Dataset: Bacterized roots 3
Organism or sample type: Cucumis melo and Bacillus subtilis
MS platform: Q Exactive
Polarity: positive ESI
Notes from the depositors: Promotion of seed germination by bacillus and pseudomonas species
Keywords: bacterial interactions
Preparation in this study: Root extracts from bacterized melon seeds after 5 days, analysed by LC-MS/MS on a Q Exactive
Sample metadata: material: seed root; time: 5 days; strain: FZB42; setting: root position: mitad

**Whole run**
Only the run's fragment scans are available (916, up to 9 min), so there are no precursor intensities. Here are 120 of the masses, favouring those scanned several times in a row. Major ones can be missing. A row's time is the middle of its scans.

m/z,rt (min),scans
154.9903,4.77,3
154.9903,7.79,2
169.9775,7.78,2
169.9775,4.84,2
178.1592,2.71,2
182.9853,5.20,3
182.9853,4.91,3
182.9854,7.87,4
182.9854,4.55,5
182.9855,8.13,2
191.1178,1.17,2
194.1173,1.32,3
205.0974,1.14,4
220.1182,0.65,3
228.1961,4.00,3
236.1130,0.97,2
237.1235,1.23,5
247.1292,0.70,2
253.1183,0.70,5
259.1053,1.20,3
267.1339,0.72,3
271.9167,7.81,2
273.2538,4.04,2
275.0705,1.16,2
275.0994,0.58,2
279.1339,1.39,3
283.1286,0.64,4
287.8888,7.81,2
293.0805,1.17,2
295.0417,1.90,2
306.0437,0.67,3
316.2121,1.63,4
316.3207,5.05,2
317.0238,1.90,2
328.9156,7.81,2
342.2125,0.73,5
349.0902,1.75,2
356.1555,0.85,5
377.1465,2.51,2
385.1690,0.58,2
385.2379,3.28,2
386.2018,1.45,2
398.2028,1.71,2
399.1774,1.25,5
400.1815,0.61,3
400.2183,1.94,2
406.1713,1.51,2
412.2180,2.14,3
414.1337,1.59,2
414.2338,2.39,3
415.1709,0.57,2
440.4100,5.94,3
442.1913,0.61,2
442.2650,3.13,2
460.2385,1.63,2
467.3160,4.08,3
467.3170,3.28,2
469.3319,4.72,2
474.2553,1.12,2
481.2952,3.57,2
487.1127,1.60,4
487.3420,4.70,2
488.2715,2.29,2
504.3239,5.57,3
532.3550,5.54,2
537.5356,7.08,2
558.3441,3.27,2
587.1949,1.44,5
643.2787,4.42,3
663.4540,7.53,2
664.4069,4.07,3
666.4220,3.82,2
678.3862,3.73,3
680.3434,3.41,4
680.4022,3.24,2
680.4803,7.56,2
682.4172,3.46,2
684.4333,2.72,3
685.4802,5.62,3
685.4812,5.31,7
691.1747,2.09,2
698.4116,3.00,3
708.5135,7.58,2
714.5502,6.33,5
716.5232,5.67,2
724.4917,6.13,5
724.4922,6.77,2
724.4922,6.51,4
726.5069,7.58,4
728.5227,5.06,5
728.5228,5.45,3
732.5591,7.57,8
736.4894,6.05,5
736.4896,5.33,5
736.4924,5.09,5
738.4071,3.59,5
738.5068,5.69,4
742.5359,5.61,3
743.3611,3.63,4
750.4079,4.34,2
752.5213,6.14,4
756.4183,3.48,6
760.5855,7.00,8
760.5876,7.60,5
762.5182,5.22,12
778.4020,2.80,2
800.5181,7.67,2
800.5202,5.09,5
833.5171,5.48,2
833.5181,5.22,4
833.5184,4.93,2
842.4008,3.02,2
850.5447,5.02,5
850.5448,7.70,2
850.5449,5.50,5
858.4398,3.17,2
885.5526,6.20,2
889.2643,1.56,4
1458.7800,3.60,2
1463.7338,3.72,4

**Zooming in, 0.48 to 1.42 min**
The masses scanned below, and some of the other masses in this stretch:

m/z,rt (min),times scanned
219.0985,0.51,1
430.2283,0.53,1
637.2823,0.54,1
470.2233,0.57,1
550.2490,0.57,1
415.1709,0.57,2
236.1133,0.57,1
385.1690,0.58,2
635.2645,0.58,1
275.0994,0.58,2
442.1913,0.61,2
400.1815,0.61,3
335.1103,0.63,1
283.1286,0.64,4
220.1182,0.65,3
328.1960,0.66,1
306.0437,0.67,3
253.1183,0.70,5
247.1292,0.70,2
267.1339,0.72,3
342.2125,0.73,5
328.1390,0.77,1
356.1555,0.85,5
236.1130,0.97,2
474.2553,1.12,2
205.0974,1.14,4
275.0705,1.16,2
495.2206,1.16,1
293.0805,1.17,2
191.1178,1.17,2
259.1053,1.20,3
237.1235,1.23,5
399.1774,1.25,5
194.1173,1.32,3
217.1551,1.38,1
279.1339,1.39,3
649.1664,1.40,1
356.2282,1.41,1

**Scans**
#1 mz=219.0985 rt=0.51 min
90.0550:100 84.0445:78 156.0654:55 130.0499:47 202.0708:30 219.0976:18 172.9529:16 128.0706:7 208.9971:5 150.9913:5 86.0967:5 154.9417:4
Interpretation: Level 3: C8H14N2O5 | [M+H]+ | Gamma-Glutamylalanine or isomer | CC(NC(=O)CCC(N)C(=O)O)C(=O)O.
Assigned peaks: 84.0445 = C4H6NO+; 90.0550 = C3H8NO2+; 128.0706 = C6H10NO2+; 130.0499 = C5H8NO3+; 156.0654 = C7H10NO3+; 202.0708 = C8H12NO5+; 219.0976 = precursor

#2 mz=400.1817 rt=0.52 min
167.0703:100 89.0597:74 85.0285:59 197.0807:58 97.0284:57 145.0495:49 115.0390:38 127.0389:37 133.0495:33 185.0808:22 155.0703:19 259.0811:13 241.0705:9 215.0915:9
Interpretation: Ion C15H30NO11+, likely [M+NH4]+ of C15H26O11; structure open.
Assigned peaks: 85.0285 = C4H5O2+; 89.0597 = C4H9O2+; 97.0284 = C5H5O2+; 115.0390 = C5H7O3+; 127.0389 = C6H7O3+; 133.0495 = C5H9O4+; 145.0495 = C6H9O4+; 155.0703 = C8H11O3+; 167.0703 = C9H11O3+; 185.0808 = C9H13O4+; 197.0807 = C10H13O4+; 215.0915 = C10H15O5+

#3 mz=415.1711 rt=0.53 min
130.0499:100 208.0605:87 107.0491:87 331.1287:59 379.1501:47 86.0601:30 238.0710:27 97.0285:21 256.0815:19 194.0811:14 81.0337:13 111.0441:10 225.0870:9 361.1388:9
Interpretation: Ion C18H27N2O9+, likely [M+H]+ of C18H26N2O9; structure open.
Assigned peaks: 81.0337 = C5H5O+; 86.0601 = C4H8NO+; 97.0285 = C5H5O2+; 107.0491 = C7H7O+; 111.0441 = C6H7O2+; 130.0499 = C5H8NO3+; 194.0811 = C10H12NO3+; 208.0605 = C10H10NO4+; 225.0870 = C10H13N2O4+; 238.0710 = C11H12NO5+; 256.0815 = C11H14NO6+; 331.1287 = C17H19N2O5+; 361.1388 = C18H21N2O6+; 379.1501 = C18H23N2O7+

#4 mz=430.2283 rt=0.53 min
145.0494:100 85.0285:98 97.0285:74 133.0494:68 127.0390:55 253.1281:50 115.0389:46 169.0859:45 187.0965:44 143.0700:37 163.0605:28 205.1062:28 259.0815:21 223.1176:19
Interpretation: Ion C17H36NO11+, likely [M+NH4]+ of C17H32O11; structure open. Class: Fatty Acyls.
Assigned peaks: 85.0285 = C4H5O2+; 97.0285 = C5H5O2+; 115.0389 = C5H7O3+; 127.0390 = C6H7O3+; 133.0494 = C5H9O4+; 143.0700 = C7H11O3+; 145.0494 = C6H9O4+; 163.0605 = C6H11O5+; 169.0859 = C9H13O3+; 187.0965 = C9H15O4+; 205.1062 = C9H17O5+; 223.1176 = C9H19O6+; 253.1281 = C10H21O7+

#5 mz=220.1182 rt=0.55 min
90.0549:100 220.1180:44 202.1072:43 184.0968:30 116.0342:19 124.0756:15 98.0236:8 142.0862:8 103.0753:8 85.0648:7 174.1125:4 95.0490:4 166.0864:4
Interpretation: [M+H]+, C9H17NO5, CC(C)(CO)C(O)C(=O)NCCC(=O)O, pantothenic acid [level 2].
Assigned peaks: 85.0648 = C5H9O+; 90.0549 = C3H8NO2+; 95.0490 = C6H7O+; 98.0236 = C4H4NO2+; 103.0753 = C5H11O2+ (*C(O)C(C)(C)CO); 116.0342 = C4H6NO3+ (*C(=O)NCCC(=O)O); 124.0756 = C7H10NO+; 142.0862 = C7H12NO2+; 166.0864 = C9H12NO2+; 174.1125 = C8H16NO3+; 184.0968 = C9H14NO3+; 202.1072 = C9H16NO4+; 220.1180 = precursor

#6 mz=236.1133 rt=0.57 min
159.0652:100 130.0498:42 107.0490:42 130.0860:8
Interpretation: Ion formula C9H18NO6+; adduct and structure open.
Assigned peaks: 107.0490 = C7H7O+; 159.0652 = C7H11O4+

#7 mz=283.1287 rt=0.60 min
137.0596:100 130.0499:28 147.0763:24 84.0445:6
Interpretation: Ion C13H19N2O5+, likely [M+H]+ of C13H18N2O5; structure open.
Assigned peaks: 84.0445 = C4H6NO+; 130.0499 = C5H8NO3+; 137.0596 = C8H9O2+; 147.0763 = C5H11N2O3+
Possible structures for C13H18N2O5 [M+H]+ (probability): COc1cc(CNC(CCC(N)=O)C(=O)O)ccc1O (0.13); COc1cc(CNC(=O)CCC(N)C(=O)O)ccc1O (in silico) (0.06); none of these (0.81)

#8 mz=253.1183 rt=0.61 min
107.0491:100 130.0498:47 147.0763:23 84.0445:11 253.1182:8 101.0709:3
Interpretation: Ion formula C12H17N2O4+; adduct and structure open.
Assigned peaks: 84.0445 = C4H6NO+; 107.0491 = C7H7O+; 130.0498 = C5H8NO3+; 147.0763 = C5H11N2O3+; 253.1182 = precursor

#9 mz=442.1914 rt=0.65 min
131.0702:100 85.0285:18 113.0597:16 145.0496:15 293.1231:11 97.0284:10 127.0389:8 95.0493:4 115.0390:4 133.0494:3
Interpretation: Ion C17H32NO12+, likely [M+NH4]+ of C17H28O12; structure open.
Assigned peaks: 85.0285 = C4H5O2+; 95.0493 = C6H7O+; 97.0284 = C5H5O2+; 113.0597 = C6H9O2+; 127.0389 = C6H7O3+; 131.0702 = C6H11O3+; 145.0496 = C6H9O4+; 293.1231 = C12H21O8+

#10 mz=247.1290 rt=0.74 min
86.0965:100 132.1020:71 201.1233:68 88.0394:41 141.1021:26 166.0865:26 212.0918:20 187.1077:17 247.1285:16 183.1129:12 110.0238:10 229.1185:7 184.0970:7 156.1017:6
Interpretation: C10H18N2O5, seen as [M+H]+. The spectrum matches aspartylleucine, CC(C)CC(NC(=O)C(N)CC(=O)O)C(=O)O (MSI level 2). Stereochemistry is not determined.
Assigned peaks: 86.0965 = C5H12N+; 88.0394 = C3H6NO2+; 110.0238 = C5H4NO2+; 132.1020 = C6H14NO2+; 141.1021 = C7H13N2O+; 156.1017 = C8H14NO2+; 166.0865 = C9H12NO2+; 183.1129 = C9H15N2O2+; 184.0970 = C9H14NO3+; 187.1077 = C8H15N2O3+; 201.1233 = C9H17N2O3+; 212.0918 = C10H14NO4+; 229.1185 = C10H17N2O4+; 247.1285 = precursor

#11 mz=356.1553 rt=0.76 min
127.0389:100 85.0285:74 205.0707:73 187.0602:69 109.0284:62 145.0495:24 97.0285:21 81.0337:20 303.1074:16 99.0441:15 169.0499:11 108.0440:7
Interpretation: Ion C13H26NO10+, likely [M+NH4]+ of C13H22O10; structure open.
Assigned peaks: 81.0337 = C5H5O+; 85.0285 = C4H5O2+; 97.0285 = C5H5O2+; 99.0441 = C5H7O2+; 109.0284 = C6H5O2+; 127.0389 = C6H7O3+; 145.0495 = C6H9O4+; 169.0499 = C8H9O4+; 187.0602 = C8H11O5+; 205.0707 = C8H13O6+; 303.1074 = C13H19O8+

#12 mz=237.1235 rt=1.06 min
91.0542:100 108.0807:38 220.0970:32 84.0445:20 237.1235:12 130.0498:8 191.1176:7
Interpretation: Ion C12H17N2O3+, likely [M+H]+ of C12H16N2O3; structure open. Class: Carboxylic acids and derivatives.
Assigned peaks: 84.0445 = C4H6NO+; 91.0542 = C7H7+; 108.0807 = C7H10N+; 130.0498 = C5H8NO3+; 191.1176 = C11H15N2O+; 220.0970 = C12H14NO3+; 237.1235 = precursor
Possible structures for C12H16N2O3 [M+H]+ (probability): 2-amino-5-(benzylamino)-5-oxopentanoic acid, NC(CCC(=O)NCc1ccccc1)C(=O)O (in silico) (0.22); none of these (0.78)

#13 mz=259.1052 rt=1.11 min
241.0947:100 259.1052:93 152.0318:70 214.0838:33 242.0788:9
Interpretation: Appears at about the same time as scan 12, and the two masses fit one molecule, C12H16N2O3, as [M+H]+ there and [M+Na]+ here. The ion is then C12H16N2NaO3+.
Assigned peaks: 152.0318 = C5H7NNaO3+; 214.0838 = C11H13NNaO2+; 241.0947 = C12H14N2NaO2+; 242.0788 = C12H13NNaO3+; 259.1052 = precursor
Possible structures for C12H16N2O3 [M+Na]+ (probability): 2-amino-5-(benzylamino)-5-oxopentanoic acid, NC(CCC(=O)NCc1ccccc1)C(=O)O (in silico) (0.13); 2-amino-5-(4-methylanilino)-5-oxopentanoic acid, Cc1ccc(NC(=O)CCC(N)C(=O)O)cc1 (0.12); none of these (0.75)

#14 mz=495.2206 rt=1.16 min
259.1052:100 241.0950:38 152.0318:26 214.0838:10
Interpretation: Appears at about the same time as scan 12, and the two masses fit one molecule, C12H16N2O3, as [M+H]+ there and [2M+Na]+ here. So this ion is probably C24H32N4NaO6+.
Assigned peaks: 152.0318 = C5H7NNaO3+; 214.0838 = C11H13NNaO2+; 241.0950 = C12H14N2NaO2+; 259.1052 = C12H16N2NaO3+

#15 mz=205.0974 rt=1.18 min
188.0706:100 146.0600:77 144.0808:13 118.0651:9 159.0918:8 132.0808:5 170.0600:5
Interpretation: Putatively Tryptophan (C11H12N2O2, [M+H]+): NC(Cc1c[nH]c2ccccc12)C(=O)O Ambiguous: O=C(O)CNCc1c[nH]c2ccccc12 fits too.
Assigned peaks: 118.0651 = C8H8N+; 132.0808 = C9H10N+; 144.0808 = C10H10N+; 146.0600 = C9H8NO+; 159.0918 = C10H11N2+; 170.0600 = C11H8NO+; 188.0706 = C11H10NO2+

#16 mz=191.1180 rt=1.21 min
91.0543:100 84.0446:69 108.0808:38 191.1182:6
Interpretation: Ion C11H15N2O+, likely [M+H]+ of C11H14N2O; structure open.
Assigned peaks: 84.0446 = C4H6NO+; 91.0543 = C7H7+; 108.0808 = C7H10N+; 191.1182 = precursor

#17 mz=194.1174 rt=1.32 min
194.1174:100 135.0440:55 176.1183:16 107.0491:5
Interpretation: Ion formula C11H16NO2+; adduct and structure open.
Assigned peaks: 107.0491 = C7H7O+; 135.0440 = C8H7O2+; 194.1174 = precursor

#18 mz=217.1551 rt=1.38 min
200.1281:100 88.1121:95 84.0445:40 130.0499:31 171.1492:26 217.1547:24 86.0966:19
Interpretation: Ion C10H21N2O3+, likely [M+H]+ of C10H20N2O3; structure open.
Assigned peaks: 84.0445 = C4H6NO+; 86.0966 = C5H12N+; 88.1121 = C5H14N+; 130.0499 = C5H8NO3+; 171.1492 = C9H19N2O+; 200.1281 = C10H18NO3+; 217.1547 = precursor
Possible structures for C10H20N2O3 [M+H]+ (probability): 2-amino-5-oxo-5-(pentylamino)pentanoic acid, CCCCCNC(=O)CCC(N)C(=O)O (0.17); CC(C)CCNC(=O)CCC(N)C(=O)O (in silico) (0.08); 2-amino-5-(2-methylbutylamino)-5-oxopentanoic acid, CCC(C)CNC(=O)CCC(N)C(=O)O (in silico) (0.05); none of these (0.70)

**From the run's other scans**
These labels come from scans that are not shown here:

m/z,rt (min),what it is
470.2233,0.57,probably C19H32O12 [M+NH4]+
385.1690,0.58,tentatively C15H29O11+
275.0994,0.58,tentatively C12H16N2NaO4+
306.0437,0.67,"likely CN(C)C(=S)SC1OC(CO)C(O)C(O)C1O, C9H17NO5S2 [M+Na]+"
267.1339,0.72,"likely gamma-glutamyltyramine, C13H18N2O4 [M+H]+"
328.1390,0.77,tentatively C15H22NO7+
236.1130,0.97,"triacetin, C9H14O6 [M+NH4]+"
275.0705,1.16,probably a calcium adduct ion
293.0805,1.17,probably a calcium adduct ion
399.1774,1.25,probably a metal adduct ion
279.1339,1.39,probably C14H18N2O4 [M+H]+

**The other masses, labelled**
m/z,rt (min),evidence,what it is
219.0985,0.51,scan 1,"tentatively Gamma-Glutamylalanine or an isomer, C8H14N2O5 [M+H]+"
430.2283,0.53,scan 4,probably C17H32O11 [M+NH4]+
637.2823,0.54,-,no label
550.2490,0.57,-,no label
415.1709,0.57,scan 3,probably C18H26N2O9 [M+H]+
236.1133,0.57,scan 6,C9H18NO6+
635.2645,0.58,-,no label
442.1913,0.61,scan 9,probably C17H28O12 [M+NH4]+
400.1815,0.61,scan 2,probably C15H26O11 [M+NH4]+
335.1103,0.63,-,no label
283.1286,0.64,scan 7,probably C13H18N2O5 [M+H]+
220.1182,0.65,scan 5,"putatively pantothenic acid, C9H17NO5 [M+H]+"
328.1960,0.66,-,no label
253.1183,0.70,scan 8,C12H17N2O4+
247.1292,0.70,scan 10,"putatively aspartylleucine or an isomer, C10H18N2O5 [M+H]+"
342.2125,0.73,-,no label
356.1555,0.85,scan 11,probably C13H22O10 [M+NH4]+
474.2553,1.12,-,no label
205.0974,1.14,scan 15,"putatively Tryptophan or an isomer, C11H12N2O2 [M+H]+"
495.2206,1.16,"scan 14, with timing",probably [2M+Na]+ of the molecule that gives 237.1235 (C12H16N2O3)
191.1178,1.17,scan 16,probably C11H14N2O [M+H]+
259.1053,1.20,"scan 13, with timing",probably [M+Na]+ of the molecule that gives 237.1235 (C12H16N2O3)
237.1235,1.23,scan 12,probably C12H16N2O3 [M+H]+
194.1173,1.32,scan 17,C11H16NO2+
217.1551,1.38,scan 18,probably C10H20N2O3 [M+H]+
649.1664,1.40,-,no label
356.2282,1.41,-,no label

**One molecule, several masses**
- At 1.23 min, 3 masses probably come from one molecule, C12H16N2O3: 237.1235 [M+H]+, 259.1053 [M+Na]+ and 495.2206 [2M+Na]+.